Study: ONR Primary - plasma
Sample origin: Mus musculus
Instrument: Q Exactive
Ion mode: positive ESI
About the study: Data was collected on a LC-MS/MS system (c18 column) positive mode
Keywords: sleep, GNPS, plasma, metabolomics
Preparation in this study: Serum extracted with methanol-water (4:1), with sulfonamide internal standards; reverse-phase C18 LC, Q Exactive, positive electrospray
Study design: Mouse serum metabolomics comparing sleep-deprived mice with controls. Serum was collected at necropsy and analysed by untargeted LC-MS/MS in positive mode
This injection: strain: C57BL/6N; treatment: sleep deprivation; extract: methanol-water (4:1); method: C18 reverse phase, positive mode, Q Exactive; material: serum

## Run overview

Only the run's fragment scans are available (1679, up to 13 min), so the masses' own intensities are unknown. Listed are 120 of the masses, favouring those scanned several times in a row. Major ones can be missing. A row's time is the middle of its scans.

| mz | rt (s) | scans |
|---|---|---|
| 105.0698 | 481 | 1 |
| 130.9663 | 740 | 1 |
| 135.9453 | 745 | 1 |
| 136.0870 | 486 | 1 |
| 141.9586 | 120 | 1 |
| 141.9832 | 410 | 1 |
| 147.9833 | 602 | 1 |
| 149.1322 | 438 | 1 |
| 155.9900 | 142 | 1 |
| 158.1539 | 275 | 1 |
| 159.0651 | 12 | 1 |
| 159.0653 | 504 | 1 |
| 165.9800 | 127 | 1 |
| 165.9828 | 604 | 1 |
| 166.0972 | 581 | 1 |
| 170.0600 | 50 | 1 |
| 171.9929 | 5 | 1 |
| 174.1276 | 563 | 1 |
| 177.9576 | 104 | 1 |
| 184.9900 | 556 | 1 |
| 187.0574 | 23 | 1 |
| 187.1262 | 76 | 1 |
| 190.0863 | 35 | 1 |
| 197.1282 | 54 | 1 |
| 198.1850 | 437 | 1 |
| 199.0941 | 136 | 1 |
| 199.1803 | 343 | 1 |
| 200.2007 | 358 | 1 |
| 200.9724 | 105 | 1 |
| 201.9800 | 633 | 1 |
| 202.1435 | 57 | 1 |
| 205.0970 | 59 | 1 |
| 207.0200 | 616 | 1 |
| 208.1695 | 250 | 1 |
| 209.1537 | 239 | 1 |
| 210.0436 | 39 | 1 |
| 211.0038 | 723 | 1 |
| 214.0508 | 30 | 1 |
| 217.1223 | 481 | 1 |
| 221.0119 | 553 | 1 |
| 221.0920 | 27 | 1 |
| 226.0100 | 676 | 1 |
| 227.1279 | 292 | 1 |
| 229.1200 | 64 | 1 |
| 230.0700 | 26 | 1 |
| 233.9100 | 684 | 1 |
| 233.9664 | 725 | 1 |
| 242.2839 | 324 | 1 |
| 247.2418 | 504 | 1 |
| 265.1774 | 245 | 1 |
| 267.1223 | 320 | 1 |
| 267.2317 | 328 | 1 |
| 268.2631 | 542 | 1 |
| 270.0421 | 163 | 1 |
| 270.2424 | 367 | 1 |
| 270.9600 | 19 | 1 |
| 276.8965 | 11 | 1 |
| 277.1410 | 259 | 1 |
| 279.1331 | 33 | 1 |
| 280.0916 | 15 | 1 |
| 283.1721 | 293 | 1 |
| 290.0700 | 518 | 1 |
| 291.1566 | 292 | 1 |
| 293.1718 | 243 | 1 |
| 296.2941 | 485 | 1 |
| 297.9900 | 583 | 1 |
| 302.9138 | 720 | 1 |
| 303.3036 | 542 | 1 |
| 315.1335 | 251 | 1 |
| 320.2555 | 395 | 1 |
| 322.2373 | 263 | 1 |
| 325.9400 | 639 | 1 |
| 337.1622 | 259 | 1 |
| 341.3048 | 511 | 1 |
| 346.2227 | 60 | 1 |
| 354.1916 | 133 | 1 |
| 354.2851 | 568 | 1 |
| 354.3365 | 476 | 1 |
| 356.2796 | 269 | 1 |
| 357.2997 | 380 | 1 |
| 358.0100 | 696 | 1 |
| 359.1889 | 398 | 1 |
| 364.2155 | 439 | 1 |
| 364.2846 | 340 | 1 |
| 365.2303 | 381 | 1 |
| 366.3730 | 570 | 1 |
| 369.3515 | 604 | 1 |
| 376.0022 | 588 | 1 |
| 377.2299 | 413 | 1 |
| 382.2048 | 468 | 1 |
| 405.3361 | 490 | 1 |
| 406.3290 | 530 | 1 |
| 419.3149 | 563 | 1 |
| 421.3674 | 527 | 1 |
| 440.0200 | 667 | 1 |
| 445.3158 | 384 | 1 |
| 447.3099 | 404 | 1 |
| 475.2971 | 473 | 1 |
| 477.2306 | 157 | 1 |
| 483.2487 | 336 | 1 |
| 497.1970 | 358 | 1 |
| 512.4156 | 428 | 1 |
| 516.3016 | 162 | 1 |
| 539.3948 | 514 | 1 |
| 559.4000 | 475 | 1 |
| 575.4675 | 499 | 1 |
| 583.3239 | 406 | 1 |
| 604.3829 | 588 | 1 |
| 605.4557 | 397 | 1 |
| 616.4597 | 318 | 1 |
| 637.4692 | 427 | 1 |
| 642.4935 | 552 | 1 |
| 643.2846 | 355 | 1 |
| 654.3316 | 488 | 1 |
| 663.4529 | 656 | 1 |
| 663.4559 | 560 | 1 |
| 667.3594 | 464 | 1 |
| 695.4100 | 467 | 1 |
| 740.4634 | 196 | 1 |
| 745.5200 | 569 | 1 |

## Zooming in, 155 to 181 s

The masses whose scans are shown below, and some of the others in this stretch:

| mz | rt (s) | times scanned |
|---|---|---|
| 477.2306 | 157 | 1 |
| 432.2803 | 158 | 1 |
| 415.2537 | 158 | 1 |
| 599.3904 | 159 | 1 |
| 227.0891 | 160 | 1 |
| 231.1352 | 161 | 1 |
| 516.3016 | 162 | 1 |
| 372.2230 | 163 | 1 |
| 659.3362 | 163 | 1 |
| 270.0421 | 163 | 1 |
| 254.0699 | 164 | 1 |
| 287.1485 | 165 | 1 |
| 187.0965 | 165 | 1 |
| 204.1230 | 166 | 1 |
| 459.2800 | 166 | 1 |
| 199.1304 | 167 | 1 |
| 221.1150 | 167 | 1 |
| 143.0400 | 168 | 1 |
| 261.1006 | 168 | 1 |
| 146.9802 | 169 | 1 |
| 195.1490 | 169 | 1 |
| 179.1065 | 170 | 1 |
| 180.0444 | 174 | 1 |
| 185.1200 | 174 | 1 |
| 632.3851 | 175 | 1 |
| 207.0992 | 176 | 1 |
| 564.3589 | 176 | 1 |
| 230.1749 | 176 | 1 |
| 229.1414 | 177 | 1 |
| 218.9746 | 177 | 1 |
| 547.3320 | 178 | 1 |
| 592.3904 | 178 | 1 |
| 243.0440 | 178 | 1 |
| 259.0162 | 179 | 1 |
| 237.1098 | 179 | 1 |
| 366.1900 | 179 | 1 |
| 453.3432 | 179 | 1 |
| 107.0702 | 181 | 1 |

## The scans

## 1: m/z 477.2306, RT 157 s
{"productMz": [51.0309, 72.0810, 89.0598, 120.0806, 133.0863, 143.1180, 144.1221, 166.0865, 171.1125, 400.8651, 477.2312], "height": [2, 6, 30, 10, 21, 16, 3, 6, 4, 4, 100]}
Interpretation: Fragments with one fitting formula: 171.1125 C8H15N2O2+, 166.0865 C9H12NO2+, 143.1180 C7H15N2O+, 133.0863 C6H13O3+, 120.0806 C8H10N+, 89.0598 C4H9O2+, 72.0810 C4H10N+. Formula: undetermined. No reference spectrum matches.

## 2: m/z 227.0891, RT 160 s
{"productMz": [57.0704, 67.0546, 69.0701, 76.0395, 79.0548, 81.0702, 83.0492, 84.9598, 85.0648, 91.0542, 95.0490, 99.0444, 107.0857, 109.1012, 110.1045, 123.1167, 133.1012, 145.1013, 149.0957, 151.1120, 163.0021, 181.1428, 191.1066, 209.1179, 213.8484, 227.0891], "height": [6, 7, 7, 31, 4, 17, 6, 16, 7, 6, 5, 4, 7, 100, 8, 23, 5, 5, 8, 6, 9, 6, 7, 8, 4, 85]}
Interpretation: Fragments with one fitting formula: 149.0957 C10H13O+, 91.0542 C7H7+, 85.0648 C5H9O+, 83.0492 C5H7O+, 81.0702 C6H9+, 76.0395 C2H6NO2+, 69.0701 C5H9+, 67.0546 C5H7+, 57.0704 C4H9+. Formula: undetermined. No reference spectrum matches.

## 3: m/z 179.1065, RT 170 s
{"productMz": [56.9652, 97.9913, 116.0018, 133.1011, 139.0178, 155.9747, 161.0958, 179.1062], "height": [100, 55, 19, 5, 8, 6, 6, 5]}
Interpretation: Ion formula C11H15O2+; adduct and structure open. This scan alone may not settle the call. Some main peaks are unassigned, so the spectrum may be mixed.

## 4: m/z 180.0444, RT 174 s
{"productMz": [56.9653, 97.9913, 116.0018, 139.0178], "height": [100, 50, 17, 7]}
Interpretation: Likely calcium adduct ion: CaC6H10N3O+. Estimated probability 0.94.

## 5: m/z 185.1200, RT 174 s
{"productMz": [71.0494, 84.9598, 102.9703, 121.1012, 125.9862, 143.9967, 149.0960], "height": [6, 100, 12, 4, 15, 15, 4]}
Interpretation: Ion formula probably C10H17O3+. Some main peaks are unassigned, so the spectrum may be mixed.

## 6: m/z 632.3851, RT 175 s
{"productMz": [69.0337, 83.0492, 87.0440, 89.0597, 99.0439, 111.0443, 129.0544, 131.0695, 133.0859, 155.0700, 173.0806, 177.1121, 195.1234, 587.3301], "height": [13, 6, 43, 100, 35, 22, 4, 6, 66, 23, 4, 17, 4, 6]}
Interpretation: Ion formula probably C28H58NO14+. Estimated probability 0.59.
Peaks: 195.1234 = C8H19O5+ | 177.1121 = C8H17O4+ | 173.0806 = C8H13O4+ | 155.0700 = C8H11O3+ | 133.0859 = C6H13O3+ | 131.0695 = C6H11O3+ | 129.0544 = C6H9O3+ | 111.0443 = C6H7O2+ | 99.0439 = C5H7O2+ | 89.0597 = C4H9O2+ | 87.0440 = C4H7O2+ | 83.0492 = C5H7O+ | 69.0337 = C4H5O+

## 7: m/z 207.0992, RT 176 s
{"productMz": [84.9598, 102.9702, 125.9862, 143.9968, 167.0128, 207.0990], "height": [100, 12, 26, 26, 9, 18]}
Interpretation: Ion formula probably C10H16NaO3+. This ion alone may not settle the call. Some main peaks are unassigned, so the spectrum may be mixed.

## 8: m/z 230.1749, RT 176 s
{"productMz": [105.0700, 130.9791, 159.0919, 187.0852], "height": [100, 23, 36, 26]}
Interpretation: Ion formula probably C12H24NO3+. Estimated probability 0.63.
Peaks: 105.0700 = C8H9+

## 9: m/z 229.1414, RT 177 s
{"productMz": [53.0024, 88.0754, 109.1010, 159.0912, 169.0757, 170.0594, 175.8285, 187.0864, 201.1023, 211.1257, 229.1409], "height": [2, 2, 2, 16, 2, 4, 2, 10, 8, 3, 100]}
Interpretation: Fragments with one fitting formula: 109.1010 C8H13+. Formula: undetermined. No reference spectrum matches.

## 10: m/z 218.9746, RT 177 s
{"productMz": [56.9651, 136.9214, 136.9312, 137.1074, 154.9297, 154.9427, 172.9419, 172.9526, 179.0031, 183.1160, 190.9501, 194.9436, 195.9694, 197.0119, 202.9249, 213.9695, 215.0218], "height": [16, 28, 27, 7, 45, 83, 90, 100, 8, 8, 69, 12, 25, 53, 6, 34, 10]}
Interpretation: Likely inorganic or metal-containing ion. Estimated probability 0.80.

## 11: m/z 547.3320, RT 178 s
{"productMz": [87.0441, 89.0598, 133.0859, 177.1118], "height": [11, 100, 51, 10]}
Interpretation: Likely dodecaethylene glycol, OCCOCCOCCOCCOCCOCCOCCOCCOCCOCCOCCOCCO (C24H50O13, [M+H]+). Estimated probability 0.84.
Ranked candidates for C24H50O13 [M+H]+: dodecaethylene glycol, OCCOCCOCCOCCOCCOCCOCCOCCOCCOCCOCCOCCO 0.84 | not listed 0.16
Peaks: 177.1118 = C8H17O4+ (*CCOCCOCCOCCO) | 133.0859 = C6H13O3+ (*CCOCCOCCO) | 89.0598 = C4H9O2+ (*CCOCCO) | 87.0441 = C4H7O2+

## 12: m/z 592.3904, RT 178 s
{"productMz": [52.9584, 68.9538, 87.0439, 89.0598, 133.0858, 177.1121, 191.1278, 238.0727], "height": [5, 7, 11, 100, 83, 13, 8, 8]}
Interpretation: C26H58NO13+; most likely C26H54O13 as [M+NH4]+. No structure assigned. Estimated probability 0.75. Class: Organooxygen compounds.
Ranked candidates for C26H54O13 [M+NH4]+: CCOCCOCCOCCOCCOCCOCCOCCOCCOCCOCCOCCOCCO 0.43 | OCCOCCOCCOCCOCCOCCCCOCCOCCOCCOCCOCCOCCO 0.05 | not listed 0.52
Peaks: 191.1278 = C9H19O4+ | 177.1121 = C8H17O4+ | 133.0858 = C6H13O3+ | 89.0598 = C4H9O2+ | 87.0439 = C4H7O2+

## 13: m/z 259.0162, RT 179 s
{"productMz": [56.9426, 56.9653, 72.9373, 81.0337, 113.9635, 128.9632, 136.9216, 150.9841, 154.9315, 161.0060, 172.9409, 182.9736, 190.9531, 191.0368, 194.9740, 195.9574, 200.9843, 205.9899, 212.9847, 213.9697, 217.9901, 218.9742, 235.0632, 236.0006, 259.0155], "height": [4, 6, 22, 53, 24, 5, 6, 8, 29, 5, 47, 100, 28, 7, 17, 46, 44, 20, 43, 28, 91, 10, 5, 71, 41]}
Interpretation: Likely inorganic or metal-containing ion. Estimated probability 0.80.

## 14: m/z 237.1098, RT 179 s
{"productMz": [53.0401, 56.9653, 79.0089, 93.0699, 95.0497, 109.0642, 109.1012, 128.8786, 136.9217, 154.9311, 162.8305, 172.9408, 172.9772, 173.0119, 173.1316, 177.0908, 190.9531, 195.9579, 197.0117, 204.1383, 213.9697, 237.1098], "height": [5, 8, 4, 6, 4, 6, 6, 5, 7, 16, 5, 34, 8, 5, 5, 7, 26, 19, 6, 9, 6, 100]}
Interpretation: Ion formula probably C11H18NaO4+. This ion alone may not settle the call.

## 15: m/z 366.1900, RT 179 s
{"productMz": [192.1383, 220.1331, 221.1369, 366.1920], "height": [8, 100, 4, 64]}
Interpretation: Ion formula probably C19H28NO6+. This scan alone may not settle the call. Estimated probability 0.86.
Peaks: 366.1920 = C19H28NO6+ precursor | 220.1331 = C13H18NO2+ | 192.1383 = C12H18NO+

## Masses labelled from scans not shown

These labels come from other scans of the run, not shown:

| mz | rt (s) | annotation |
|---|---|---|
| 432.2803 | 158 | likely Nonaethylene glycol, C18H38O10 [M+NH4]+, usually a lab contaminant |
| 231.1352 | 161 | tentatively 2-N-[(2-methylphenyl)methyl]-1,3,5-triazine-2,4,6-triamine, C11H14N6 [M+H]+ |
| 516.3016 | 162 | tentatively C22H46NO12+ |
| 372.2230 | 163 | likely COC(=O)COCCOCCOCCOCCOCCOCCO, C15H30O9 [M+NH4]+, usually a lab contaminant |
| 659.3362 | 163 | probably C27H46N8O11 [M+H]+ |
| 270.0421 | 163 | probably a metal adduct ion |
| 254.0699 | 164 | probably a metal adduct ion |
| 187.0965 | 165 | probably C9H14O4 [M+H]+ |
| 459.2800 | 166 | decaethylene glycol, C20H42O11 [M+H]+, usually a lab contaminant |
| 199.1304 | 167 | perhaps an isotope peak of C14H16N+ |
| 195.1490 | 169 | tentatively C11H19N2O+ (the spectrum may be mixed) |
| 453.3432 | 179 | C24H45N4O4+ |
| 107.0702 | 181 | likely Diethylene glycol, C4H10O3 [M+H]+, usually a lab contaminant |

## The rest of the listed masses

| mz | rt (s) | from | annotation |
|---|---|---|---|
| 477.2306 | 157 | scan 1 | no label |
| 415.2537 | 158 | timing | probably [M+H]+ of the molecule that gives 432.2803 (likely Nonaethylene glycol), usually a lab contaminant |
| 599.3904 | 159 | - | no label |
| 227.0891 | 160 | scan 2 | no label |
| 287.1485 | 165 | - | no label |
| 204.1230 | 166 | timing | probably [M+NH4]+ of the molecule that gives 187.0965 (C9H14O4) |
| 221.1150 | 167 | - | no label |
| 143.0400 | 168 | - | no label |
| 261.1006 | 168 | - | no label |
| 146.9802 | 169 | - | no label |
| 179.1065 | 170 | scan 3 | probably C11H15O2+ (the spectrum may be mixed) |
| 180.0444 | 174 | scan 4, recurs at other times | probably a calcium adduct ion (perhaps background, or a peak's tail) |
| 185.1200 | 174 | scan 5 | tentatively C10H17O3+ (the spectrum may be mixed) |
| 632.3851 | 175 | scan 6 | tentatively C28H58NO14+ |
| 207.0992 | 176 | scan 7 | tentatively C10H16NaO3+ (the spectrum may be mixed) |
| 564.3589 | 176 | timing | probably [M+NH4]+ of the molecule that gives 547.3320 (likely dodecaethylene glycol), usually a lab contaminant |
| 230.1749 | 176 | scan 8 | tentatively C12H24NO3+ |
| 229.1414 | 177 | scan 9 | no label |
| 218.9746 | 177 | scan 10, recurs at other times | probably an inorganic or metal-containing ion (perhaps background, or a peak's tail) |
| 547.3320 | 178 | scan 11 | likely dodecaethylene glycol, C24H50O13 [M+H]+, usually a lab contaminant |
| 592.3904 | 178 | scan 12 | probably C26H54O13 [M+NH4]+ |
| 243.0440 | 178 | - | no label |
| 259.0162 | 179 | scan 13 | probably an inorganic or metal-containing ion |
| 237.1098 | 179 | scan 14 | tentatively C11H18NaO4+ |
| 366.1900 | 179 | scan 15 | tentatively C19H28NO6+ |

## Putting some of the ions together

- At 158 s, 2 masses probably come from one molecule, likely Nonaethylene glycol (C18H38O10), usually a lab contaminant: 432.2803 [M+NH4]+ and 415.2537 [M+H]+.
- At 165 s, 2 masses probably come from one molecule, C9H14O4: 187.0965 [M+H]+ and 204.1230 [M+NH4]+.
- At 178 s, 2 masses probably come from one molecule, likely dodecaethylene glycol (C24H50O13), usually a lab contaminant: 547.3320 [M+H]+ and 564.3589 [M+NH4]+.